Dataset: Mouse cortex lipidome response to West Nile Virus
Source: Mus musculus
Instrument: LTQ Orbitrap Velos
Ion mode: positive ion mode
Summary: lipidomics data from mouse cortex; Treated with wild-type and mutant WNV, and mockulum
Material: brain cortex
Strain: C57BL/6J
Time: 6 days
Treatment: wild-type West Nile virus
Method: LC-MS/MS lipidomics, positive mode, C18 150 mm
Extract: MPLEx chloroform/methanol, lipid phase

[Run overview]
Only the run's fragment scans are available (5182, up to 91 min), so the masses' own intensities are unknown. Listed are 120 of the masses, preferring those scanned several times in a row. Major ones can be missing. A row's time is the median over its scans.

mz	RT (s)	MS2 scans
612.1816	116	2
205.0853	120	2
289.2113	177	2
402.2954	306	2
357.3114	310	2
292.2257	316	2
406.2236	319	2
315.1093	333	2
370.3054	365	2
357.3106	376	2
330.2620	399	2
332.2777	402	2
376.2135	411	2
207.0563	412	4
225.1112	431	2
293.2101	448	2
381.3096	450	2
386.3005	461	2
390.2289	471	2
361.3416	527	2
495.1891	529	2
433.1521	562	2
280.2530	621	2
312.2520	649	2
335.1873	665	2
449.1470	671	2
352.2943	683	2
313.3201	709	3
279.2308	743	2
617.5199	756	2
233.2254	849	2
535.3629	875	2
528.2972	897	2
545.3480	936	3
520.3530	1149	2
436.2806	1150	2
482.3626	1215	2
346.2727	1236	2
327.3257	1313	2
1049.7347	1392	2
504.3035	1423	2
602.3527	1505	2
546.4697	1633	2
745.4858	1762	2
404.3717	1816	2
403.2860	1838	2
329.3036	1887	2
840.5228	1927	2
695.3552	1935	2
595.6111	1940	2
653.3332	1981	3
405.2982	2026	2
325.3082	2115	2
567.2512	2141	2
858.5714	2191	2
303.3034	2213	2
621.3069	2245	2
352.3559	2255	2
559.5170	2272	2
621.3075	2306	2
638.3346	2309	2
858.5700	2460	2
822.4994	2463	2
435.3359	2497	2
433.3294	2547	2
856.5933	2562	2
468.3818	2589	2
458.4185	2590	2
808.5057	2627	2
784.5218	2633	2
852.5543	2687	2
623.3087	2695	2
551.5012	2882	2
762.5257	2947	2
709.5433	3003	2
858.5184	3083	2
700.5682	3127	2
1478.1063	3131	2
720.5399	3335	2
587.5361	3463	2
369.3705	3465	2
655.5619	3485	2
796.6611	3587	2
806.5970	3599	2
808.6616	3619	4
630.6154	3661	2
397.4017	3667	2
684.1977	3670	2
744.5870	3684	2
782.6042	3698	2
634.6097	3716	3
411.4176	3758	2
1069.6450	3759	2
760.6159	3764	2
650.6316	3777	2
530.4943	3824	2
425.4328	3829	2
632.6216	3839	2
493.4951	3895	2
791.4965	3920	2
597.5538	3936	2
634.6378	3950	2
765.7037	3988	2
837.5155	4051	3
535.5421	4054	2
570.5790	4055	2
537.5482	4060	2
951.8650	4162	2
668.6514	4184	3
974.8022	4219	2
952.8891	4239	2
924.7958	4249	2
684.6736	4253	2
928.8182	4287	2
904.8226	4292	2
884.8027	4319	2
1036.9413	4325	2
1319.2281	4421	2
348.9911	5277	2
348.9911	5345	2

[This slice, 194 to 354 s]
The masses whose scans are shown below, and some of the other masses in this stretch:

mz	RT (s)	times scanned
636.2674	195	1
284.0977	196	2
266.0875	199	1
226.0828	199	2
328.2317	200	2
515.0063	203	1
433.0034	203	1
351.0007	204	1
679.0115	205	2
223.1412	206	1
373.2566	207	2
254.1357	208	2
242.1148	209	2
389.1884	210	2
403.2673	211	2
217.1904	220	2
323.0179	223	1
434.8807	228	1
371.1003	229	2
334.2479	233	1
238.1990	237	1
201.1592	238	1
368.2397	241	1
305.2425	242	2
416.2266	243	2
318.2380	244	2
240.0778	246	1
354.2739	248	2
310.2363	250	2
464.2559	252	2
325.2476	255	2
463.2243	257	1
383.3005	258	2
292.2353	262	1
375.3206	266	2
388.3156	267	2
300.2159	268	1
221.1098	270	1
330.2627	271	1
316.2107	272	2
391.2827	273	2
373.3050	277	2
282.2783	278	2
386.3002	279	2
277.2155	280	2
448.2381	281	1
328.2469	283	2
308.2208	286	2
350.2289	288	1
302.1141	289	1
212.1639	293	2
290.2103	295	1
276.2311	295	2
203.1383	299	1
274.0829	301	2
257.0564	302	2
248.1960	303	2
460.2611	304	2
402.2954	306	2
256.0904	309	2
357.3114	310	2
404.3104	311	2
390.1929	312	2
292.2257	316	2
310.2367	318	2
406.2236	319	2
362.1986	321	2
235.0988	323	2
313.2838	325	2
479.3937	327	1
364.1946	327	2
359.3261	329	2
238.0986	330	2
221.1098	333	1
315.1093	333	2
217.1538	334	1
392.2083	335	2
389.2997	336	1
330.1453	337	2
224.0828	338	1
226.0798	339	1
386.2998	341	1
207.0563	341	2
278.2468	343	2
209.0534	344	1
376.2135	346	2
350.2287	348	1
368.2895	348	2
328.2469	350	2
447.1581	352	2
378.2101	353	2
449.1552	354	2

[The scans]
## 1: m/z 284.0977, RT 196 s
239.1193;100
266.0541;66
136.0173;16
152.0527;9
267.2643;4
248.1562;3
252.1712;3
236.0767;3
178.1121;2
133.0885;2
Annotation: Ion formula C10H14N5O5+; adduct and structure open. A better scan would help confirm this. Some main peaks are unassigned, so the spectrum may be mixed.

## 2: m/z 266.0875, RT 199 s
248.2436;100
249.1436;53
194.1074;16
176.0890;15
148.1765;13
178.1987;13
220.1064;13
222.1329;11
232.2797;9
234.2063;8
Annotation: Ion formula C10H12N5O4+; adduct and structure open. A better scan would help confirm this. Some main peaks are unassigned, so the spectrum may be mixed.

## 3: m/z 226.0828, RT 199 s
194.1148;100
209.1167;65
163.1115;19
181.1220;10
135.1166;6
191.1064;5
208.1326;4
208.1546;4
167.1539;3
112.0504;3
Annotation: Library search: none. No formula scored well.

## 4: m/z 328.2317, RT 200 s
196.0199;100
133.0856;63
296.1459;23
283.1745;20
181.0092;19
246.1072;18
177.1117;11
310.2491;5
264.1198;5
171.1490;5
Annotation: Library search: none. No formula scored well. Neutral losses: C2H7N to 283.1745.

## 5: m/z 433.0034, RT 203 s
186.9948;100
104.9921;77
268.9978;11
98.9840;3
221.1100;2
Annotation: Probably not a sample metabolite as such: salt cluster ion, C10H15O10Na6+.

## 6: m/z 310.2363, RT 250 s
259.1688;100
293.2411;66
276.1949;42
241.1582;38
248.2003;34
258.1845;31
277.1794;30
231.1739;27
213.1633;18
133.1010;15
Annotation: Tentative composition C18H32NO3+.

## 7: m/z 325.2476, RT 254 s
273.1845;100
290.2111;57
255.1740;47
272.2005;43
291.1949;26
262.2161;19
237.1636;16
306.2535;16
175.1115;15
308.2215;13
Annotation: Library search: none. Ranked ion formulas (unconfirmed): C18H33N2O3+, score 0.65. The first would be C18H32N2O3 as [M+H]+. Assuming C18H33N2O3+: assigned ions: 308.2215 C18H30NO3+, 290.2111 C18H28NO2+, 272.2005 C18H26NO+, 262.2161 C17H28NO+, 175.1115 C12H15O+. Neutral losses: NH3 to 308.2215, H2O + NH3 to 290.2111.

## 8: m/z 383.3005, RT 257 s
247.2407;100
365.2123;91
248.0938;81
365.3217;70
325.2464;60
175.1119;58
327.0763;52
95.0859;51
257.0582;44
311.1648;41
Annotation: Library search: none. No formula scored well. Small ions: 95.0859 C7H11+.

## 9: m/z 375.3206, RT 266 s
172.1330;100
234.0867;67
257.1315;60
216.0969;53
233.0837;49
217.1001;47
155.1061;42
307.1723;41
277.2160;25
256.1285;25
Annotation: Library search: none. No formula scored well. Small ions: 172.1330 C9H18NO2+.

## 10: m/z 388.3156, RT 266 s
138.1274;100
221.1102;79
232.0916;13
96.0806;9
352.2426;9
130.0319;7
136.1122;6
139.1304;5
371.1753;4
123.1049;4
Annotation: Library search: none. No formula scored well. Small ions: 138.1274 C9H16N+, 136.1122 C9H14N+, 96.0806 C6H10N+.

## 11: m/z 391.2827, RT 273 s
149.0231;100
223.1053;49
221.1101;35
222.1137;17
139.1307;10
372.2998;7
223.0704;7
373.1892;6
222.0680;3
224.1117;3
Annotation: Likely formula C24H38O4 ([M+H]+, ion C24H39O4+).

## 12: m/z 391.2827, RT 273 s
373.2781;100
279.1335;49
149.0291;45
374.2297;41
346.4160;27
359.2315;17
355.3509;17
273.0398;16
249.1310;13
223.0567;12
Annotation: Tentative composition C24H39O4+.

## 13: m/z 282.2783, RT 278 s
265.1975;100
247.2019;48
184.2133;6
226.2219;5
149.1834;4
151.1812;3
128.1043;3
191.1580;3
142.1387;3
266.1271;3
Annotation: Ion formula C18H36NO+; adduct and structure open. A better scan would help confirm this. Some main peaks are unassigned, so the spectrum may be mixed.

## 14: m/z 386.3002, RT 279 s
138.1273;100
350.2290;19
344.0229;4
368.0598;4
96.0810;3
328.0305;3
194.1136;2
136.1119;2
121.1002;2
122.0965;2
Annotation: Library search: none. Ranked ion formulas (unconfirmed): C20H40N3O4+, score 0.24. Small ions: 138.1273 C9H16N+.

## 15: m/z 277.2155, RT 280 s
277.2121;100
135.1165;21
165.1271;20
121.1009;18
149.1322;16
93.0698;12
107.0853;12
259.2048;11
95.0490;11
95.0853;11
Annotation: [M+H]+ of C18H28O2. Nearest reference: FA 18:4; the fit is partial. Double-bond position and branching are not determined.
Peak formulas, by exact mass:
  m/z 93.0698 C7H9+
  m/z 95.0853 C7H11+
  m/z 107.0853 C8H11+
  m/z 121.1009 C9H13+
  m/z 135.1165 C10H15+
  m/z 149.1322 C11H17+
  m/z 259.2048 C18H27O+

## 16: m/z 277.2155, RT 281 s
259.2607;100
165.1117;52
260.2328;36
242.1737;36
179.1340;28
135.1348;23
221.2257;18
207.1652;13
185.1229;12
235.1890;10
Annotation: Ion formula C18H29O2+; adduct and structure open. A better scan would help confirm this. Some main peaks are unassigned, so the spectrum may be mixed.

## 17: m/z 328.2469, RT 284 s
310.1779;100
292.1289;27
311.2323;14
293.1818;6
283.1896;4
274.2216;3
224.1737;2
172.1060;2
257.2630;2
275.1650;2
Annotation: Ion formula C18H34NO4+; adduct and structure open. A better scan would help confirm this. Some main peaks are unassigned, so the spectrum may be mixed.

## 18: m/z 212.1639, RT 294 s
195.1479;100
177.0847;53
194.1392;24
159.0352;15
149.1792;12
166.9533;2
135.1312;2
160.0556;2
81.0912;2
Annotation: Tentative composition C12H22NO2+. Some main peaks are unassigned, so the spectrum may be mixed.

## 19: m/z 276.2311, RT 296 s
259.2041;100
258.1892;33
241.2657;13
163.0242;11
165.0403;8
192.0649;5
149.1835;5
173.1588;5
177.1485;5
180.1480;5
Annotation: Tentative composition C18H30NO+.
Peak formulas, by exact mass:
  m/z 259.2041 C18H27O+

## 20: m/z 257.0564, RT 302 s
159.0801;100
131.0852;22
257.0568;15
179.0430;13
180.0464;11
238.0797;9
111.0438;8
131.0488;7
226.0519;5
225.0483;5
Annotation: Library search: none. Ranked ion formulas (unconfirmed): C11H14O5P+, score 0.31. Neutral losses: H3PO4 to 159.0801. Small ions: 131.0852 C10H11+, 111.0438 C6H7O2+.

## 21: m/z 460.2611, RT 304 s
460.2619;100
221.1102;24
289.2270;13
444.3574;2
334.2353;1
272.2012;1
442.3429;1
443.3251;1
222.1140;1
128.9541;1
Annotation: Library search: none. Ranked ion formulas (unconfirmed): C25H38N3O3S+, score 0.12.

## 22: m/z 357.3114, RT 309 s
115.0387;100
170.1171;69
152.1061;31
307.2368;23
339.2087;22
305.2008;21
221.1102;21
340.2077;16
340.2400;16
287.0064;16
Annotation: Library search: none. No formula scored well. Small ions: 170.1171 C9H16NO2+, 115.0387 C5H7O3+.

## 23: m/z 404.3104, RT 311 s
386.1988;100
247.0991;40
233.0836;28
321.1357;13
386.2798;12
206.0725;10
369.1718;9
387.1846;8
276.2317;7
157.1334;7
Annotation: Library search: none. No formula scored well. Small ions: 157.1334 C8H17N2O+.

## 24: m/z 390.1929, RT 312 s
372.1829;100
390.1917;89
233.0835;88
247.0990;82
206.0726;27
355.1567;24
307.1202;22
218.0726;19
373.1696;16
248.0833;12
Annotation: Likely formula C21H28ClN3O2 ([M+H]+, ion C21H29ClN3O2+).
Peak formulas, by exact mass:
  m/z 206.0726 C12H13ClN+
  m/z 218.0726 C13H13ClN+
  m/z 233.0835 C13H14ClN2+
  m/z 247.0990 C14H16ClN2+
  m/z 248.0833 C14H15ClNO+
  m/z 307.1202 C16H20ClN2O2+
  m/z 355.1567 C21H24ClN2O+
  m/z 372.1829 C21H27ClN3O+
  m/z 390.1917 C21H29ClN3O2+ precursor

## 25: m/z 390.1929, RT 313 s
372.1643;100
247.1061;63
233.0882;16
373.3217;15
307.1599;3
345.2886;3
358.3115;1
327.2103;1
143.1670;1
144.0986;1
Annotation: Ion formula C21H29ClN3O2+; adduct and structure open. A better scan would help confirm this. Some main peaks are unassigned, so the spectrum may be mixed.

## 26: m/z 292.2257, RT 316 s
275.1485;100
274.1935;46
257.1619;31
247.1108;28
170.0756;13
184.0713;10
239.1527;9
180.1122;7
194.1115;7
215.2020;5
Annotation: Tentative composition C18H30NO2+. Some main peaks are unassigned, so the spectrum may be mixed.

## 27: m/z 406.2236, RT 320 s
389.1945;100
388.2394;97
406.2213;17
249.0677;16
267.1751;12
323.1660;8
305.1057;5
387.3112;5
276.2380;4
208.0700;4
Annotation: Ion formula C22H33ClN3O2+; adduct and structure open. A better scan would help confirm this.

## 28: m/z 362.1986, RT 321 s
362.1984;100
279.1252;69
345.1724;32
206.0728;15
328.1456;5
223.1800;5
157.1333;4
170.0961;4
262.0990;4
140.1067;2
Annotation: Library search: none. Ranked ion formulas (unconfirmed): C20H29ClN3O+, score 0.48. Neutral losses: NH3 to 345.1724. Small ions: 170.0961 C12H12N+, 157.1333 C8H17N2O+.

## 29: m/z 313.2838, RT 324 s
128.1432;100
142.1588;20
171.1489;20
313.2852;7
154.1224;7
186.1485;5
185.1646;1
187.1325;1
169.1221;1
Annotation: Tentative composition C18H37N2O2+.
Peak formulas, by exact mass:
  m/z 128.1432 C8H18N+
  m/z 142.1588 C9H20N+
  m/z 154.1224 C9H16NO+
  m/z 171.1489 C9H19N2O+
  m/z 186.1485 C10H20NO2+
  m/z 313.2852 C18H37N2O2+ precursor

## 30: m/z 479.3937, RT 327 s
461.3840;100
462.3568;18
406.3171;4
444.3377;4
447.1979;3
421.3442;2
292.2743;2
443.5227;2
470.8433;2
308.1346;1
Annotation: Tentative composition C27H51N4O3+.
Peak formulas, by exact mass:
  m/z 461.3840 C27H49N4O2+

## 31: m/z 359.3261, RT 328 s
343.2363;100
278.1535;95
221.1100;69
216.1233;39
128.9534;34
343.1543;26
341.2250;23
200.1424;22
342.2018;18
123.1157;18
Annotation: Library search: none. No formula scored well.

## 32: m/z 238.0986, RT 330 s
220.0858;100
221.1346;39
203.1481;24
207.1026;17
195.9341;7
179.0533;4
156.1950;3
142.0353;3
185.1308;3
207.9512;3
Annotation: Ion formula C13H17ClNO+; adduct and structure open. A better scan would help confirm this.

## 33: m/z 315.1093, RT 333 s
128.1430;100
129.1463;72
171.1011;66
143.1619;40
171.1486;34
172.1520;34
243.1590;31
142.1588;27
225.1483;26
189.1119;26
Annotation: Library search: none. No formula scored well. Small ions: 128.1430 C8H18N+.

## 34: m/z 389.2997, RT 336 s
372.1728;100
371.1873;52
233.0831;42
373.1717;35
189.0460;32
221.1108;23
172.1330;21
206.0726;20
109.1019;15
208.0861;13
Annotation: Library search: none. No formula scored well. Small ions: 172.1330 C9H18NO2+.

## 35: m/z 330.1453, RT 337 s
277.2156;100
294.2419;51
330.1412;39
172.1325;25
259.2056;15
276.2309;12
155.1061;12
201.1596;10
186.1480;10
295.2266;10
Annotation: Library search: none. No formula scored well.

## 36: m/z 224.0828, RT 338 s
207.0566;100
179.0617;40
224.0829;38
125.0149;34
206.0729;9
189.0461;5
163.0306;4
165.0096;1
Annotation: [M+H]+ of C12H14ClNO. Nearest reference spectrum Norketamine, NC1(c2ccccc2Cl)CCCCC1=O; the fit is partial, so an isomer is as likely.
Peak formulas, by exact mass:
  m/z 125.0149 C7H6Cl+
  m/z 163.0306 C10H8Cl+
  m/z 165.0096 C9H6ClO+
  m/z 179.0617 C11H12Cl+
  m/z 189.0461 C12H10Cl+
  m/z 206.0729 C12H13ClN+
  m/z 207.0566 C12H12ClO+
  m/z 224.0829 C12H15ClNO+ precursor

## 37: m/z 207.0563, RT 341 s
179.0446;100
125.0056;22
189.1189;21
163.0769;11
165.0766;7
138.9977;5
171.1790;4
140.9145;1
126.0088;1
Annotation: Appears at about the same time as scan 36, and the two masses fit one molecule, C12H14ClNO, as [M+H]+ there and [M+H-NH3]+ here. So this ion is probably C12H12ClO+.

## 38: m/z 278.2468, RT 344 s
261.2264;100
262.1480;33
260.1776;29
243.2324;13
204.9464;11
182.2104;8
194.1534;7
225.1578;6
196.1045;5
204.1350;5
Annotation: Tentative composition C18H32NO+. Some main peaks are unassigned, so the spectrum may be mixed.

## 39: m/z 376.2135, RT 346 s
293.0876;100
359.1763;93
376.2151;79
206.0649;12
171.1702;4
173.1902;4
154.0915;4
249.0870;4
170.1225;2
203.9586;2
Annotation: Tentative composition C21H31ClN3O+. A better scan would help confirm this.

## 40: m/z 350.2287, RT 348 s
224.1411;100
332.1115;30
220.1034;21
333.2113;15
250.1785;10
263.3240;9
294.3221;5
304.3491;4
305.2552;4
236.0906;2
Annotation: Tentative composition C18H33NNaO4+. Another ion of the same compound would help confirm this.
Peak formulas, by exact mass:
  m/z 224.1411 C13H20O3+•
  m/z 250.1785 C15H24NO2+

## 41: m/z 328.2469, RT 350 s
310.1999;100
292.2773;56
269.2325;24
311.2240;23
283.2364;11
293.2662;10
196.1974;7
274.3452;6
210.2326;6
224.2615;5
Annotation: Tentative composition C18H34NO4+. A better scan would help confirm this. Some main peaks are unassigned, so the spectrum may be mixed.

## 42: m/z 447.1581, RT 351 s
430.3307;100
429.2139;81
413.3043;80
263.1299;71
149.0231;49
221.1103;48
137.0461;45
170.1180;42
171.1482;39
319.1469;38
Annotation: Tentative composition C24H29Cl2N2O2+. Another ion of the same compound would help confirm this.

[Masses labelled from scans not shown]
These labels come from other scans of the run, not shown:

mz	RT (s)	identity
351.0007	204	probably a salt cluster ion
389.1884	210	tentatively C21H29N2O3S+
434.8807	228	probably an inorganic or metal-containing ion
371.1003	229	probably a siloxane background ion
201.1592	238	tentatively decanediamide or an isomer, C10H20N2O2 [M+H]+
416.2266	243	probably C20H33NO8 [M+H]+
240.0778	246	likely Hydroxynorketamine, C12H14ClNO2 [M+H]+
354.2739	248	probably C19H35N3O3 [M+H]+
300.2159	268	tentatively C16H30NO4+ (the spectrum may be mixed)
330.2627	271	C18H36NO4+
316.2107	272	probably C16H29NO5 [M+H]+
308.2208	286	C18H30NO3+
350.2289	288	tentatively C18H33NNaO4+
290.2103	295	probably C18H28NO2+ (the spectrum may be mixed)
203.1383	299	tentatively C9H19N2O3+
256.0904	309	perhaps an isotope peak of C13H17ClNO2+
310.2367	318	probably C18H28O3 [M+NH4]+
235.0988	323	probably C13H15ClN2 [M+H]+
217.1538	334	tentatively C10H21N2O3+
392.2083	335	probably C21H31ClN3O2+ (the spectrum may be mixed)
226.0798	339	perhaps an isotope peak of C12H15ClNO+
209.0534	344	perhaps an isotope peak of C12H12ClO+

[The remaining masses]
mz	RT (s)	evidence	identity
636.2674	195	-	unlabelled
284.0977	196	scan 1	probably C10H14N5O5+ (the spectrum may be mixed)
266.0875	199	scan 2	probably C10H12N5O4+ (the spectrum may be mixed)
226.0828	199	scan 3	unlabelled
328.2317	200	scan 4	unlabelled
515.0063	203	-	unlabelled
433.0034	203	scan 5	probably a salt cluster ion
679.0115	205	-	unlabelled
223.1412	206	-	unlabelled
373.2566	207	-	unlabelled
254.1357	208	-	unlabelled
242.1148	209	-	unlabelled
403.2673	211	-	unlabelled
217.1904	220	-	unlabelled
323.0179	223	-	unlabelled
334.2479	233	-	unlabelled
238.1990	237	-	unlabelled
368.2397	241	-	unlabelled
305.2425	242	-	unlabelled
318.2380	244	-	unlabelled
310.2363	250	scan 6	tentatively C18H32NO3+
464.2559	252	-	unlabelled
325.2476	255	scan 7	unlabelled
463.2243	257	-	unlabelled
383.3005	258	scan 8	unlabelled
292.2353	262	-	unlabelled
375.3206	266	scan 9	unlabelled
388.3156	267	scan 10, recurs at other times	unlabelled (perhaps background, or a peak's tail)
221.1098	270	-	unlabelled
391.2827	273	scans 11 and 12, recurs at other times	probably C24H38O4 [M+H]+ (perhaps background, or a peak's tail)
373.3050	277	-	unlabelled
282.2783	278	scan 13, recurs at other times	probably C18H36NO+ (the spectrum may be mixed) (perhaps background, or a peak's tail)
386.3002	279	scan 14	unlabelled
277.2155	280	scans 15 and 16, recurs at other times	tentatively FA 18:4 or an isomer, C18H28O2 [M+H]+ (perhaps background, or a peak's tail)
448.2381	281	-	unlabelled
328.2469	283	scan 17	probably C18H34NO4+ (the spectrum may be mixed)
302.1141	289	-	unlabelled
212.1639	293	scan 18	tentatively C12H22NO2+ (the spectrum may be mixed)
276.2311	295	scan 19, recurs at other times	tentatively C18H30NO+ (perhaps background, or a peak's tail)
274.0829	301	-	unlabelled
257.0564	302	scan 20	unlabelled
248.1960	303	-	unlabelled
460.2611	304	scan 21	unlabelled
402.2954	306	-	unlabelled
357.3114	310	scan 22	unlabelled
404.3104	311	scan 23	unlabelled
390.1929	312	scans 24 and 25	probably C21H28ClN3O2 [M+H]+
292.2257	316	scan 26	tentatively C18H30NO2+ (the spectrum may be mixed)
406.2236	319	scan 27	probably C22H33ClN3O2+
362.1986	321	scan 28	unlabelled
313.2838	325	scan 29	tentatively C18H37N2O2+
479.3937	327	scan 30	tentatively C27H51N4O3+
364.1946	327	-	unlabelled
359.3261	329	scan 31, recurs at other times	unlabelled (perhaps background, or a peak's tail)
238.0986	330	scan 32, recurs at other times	probably C13H17ClNO+ (perhaps background, or a peak's tail)
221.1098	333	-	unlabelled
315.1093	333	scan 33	unlabelled
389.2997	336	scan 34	unlabelled
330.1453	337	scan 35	unlabelled
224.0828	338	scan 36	tentatively Norketamine or an isomer, C12H14ClNO [M+H]+
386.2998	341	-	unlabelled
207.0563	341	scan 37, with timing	probably [M+H-NH3]+ of the molecule that gives 224.0828 (tentatively Norketamine or an isomer)
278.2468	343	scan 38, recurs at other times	tentatively C18H32NO+ (the spectrum may be mixed) (perhaps background, or a peak's tail)
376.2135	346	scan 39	tentatively C21H31ClN3O+
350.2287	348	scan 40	tentatively C18H33NNaO4+
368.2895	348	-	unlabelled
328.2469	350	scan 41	tentatively C18H34NO4+ (the spectrum may be mixed)
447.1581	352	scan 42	tentatively C24H29Cl2N2O2+
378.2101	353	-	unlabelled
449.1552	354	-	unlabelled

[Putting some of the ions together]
- At 338 s, 2 masses probably come from one molecule, tentatively Norketamine or an isomer (C12H14ClNO): 224.0828 [M+H]+ and 207.0563 [M+H-NH3]+.